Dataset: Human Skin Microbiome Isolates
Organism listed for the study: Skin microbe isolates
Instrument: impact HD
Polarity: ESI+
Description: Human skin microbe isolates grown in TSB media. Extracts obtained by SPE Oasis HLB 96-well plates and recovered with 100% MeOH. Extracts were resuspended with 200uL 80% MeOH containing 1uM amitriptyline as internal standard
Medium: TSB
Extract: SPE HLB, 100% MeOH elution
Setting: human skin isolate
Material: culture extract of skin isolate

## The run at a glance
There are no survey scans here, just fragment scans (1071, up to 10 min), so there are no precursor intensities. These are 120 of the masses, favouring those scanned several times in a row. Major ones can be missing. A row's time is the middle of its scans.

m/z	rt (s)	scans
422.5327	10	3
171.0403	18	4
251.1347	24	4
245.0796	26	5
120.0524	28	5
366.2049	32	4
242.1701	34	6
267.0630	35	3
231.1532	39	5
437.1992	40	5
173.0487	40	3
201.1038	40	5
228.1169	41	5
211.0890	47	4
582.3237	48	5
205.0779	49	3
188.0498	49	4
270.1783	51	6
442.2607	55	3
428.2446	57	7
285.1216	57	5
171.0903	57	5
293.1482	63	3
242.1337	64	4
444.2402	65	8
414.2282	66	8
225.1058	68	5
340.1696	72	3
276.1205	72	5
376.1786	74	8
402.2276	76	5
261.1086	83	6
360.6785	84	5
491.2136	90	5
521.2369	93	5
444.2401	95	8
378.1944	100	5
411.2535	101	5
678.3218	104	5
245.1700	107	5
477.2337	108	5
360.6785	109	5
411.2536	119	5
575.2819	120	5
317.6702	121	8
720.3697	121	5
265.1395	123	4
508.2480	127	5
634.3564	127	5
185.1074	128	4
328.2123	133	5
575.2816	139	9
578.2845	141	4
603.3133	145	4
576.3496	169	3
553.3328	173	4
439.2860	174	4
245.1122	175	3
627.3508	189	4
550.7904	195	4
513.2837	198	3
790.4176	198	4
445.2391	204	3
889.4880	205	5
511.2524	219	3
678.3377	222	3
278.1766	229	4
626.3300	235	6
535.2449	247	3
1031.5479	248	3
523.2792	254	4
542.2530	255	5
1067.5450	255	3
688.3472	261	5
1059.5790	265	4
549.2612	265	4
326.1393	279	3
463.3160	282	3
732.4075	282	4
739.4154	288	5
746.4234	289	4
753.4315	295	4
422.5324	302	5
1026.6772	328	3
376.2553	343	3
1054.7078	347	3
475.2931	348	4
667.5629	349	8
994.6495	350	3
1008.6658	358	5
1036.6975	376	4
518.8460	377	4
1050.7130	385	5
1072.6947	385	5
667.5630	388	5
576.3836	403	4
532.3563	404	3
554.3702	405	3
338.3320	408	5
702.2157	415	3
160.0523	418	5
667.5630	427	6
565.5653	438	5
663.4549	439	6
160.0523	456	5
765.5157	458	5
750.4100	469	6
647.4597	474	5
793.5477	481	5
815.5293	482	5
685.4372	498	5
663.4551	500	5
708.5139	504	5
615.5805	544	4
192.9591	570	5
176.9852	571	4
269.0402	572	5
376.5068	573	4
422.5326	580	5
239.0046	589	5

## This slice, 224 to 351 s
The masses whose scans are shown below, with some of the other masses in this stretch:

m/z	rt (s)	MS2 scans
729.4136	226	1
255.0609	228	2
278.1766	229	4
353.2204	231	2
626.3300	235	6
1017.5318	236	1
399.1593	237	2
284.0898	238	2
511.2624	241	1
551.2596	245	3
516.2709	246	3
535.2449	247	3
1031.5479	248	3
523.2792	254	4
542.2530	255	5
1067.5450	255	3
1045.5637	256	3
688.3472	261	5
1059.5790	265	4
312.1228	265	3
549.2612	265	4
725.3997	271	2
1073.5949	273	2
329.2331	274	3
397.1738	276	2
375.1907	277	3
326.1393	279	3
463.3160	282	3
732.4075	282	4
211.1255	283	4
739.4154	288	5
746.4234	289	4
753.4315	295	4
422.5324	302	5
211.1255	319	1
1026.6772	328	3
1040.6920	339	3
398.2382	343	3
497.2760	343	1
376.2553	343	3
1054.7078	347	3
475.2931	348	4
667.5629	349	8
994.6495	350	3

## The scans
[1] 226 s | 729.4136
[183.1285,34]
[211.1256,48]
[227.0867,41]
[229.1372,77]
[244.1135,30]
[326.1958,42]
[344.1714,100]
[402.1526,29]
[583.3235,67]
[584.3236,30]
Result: No formula scored well. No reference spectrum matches.

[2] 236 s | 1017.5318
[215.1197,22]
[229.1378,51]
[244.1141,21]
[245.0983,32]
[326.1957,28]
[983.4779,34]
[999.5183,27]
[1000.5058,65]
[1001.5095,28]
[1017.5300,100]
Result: Mass differences fit NH3 to 1000.5058, H2O to 999.5183. No formula scored well. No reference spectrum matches.

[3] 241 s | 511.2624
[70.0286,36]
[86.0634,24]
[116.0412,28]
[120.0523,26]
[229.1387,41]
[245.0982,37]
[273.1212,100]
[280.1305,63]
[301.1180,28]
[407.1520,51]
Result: Low-mass fragments fit 70.0286 C3H4NO+. No formula scored well. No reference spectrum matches.

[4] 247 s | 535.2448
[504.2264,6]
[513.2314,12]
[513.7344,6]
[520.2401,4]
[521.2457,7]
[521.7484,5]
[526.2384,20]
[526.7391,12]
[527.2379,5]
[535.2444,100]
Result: No formula scored well. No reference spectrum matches.

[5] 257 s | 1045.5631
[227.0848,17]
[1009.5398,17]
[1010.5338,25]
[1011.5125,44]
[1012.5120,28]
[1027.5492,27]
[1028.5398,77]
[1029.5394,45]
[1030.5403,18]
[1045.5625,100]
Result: Mass differences fit H2O to 1027.5492, 2 H2O to 1009.5398. No formula scored well. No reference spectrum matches.

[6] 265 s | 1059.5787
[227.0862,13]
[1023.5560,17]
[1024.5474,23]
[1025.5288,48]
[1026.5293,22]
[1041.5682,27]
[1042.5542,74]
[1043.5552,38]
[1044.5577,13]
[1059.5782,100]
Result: Mass differences fit H2O to 1041.5682, 2 H2O to 1023.5560. No formula scored well. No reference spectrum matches.

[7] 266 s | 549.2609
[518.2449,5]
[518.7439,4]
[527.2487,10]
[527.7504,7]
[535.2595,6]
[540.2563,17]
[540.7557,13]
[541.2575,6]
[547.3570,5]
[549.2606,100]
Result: No formula scored well. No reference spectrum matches.

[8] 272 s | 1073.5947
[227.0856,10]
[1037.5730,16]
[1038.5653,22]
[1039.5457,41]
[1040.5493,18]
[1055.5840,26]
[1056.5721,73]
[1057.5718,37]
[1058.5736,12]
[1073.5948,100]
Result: Mass differences fit H2O to 1055.5840, 2 H2O to 1037.5730. No formula scored well. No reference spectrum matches.

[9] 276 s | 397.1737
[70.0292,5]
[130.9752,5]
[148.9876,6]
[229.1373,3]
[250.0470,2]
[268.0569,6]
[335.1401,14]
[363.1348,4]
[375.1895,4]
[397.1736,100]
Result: Ion formula probably C20H26N2NaO5+. This scan alone may not settle the call.

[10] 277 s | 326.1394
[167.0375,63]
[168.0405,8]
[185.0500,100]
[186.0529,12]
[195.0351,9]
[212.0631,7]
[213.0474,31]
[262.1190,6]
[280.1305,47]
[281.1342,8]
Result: Ion C19H20NO4+, likely [M+H]+ of C19H19NO4; structure open. Some main peaks are unassigned, so the spectrum may be mixed.

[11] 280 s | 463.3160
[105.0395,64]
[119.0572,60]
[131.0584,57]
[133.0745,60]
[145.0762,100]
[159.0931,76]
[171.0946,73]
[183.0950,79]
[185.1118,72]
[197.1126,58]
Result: Low-mass fragments fit 145.0762 C9H9N2+. No formula scored well. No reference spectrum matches.

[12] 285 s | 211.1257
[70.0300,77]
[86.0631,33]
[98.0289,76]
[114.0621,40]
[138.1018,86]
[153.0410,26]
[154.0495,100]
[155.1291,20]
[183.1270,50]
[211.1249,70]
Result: No formula scored well. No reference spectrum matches.

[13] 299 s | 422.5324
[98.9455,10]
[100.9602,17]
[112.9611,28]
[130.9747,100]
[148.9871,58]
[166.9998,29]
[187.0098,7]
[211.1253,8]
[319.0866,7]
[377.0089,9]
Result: Reads as inorganic or metal-containing ion. Estimated probability 0.80.

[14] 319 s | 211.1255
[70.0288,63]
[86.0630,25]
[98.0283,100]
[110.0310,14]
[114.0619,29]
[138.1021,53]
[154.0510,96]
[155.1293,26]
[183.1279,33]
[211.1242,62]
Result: No formula scored well. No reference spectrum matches.

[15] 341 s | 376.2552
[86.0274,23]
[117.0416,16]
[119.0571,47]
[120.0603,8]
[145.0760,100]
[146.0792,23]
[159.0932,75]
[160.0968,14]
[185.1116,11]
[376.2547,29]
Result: Low-mass fragments fit 145.0760 C9H9N2+. No formula scored well. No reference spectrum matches.

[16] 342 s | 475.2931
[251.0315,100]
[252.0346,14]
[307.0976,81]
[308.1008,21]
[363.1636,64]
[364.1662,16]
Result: Ion formula probably C26H35N8O+. This ion alone may not settle the call. Some main peaks are unassigned, so the spectrum may be mixed.

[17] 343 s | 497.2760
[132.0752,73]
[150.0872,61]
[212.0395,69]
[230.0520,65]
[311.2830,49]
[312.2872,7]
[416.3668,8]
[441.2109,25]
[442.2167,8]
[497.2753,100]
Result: Ion formula probably C27H37N4O5+. This scan alone may not settle the call.

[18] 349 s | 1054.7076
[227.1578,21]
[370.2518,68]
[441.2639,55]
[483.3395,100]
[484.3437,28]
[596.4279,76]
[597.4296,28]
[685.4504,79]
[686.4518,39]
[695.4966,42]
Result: No formula scored well. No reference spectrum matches. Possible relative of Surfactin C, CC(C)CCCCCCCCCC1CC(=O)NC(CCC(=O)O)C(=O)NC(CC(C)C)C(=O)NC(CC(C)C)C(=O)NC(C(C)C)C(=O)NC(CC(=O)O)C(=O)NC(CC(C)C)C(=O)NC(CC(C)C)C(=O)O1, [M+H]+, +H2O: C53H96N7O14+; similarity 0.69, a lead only.

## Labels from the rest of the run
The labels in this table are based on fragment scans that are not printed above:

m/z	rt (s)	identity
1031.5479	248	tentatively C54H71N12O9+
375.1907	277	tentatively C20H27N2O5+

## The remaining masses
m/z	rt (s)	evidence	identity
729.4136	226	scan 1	no label
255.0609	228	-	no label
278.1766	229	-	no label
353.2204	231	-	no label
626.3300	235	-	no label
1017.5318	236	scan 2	no label
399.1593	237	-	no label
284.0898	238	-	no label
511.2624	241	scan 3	no label
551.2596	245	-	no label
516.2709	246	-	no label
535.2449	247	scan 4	no label
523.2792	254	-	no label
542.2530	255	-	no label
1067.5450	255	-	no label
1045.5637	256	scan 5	no label
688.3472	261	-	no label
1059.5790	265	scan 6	no label
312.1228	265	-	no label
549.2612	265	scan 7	no label
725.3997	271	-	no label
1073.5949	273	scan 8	no label
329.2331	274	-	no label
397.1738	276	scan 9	tentatively C20H26N2NaO5+
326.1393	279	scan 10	probably C19H19NO4 [M+H]+ (the spectrum may be mixed)
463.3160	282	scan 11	no label
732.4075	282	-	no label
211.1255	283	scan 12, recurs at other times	no label (perhaps background, or a peak's tail)
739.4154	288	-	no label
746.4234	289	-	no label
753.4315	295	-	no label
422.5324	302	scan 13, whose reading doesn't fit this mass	no label
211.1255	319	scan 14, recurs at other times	no label (perhaps background, or a peak's tail)
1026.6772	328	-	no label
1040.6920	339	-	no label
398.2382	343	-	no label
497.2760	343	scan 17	tentatively C27H37N4O5+
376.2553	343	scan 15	no label
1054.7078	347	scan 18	no label
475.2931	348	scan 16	tentatively C26H35N8O+ (the spectrum may be mixed)
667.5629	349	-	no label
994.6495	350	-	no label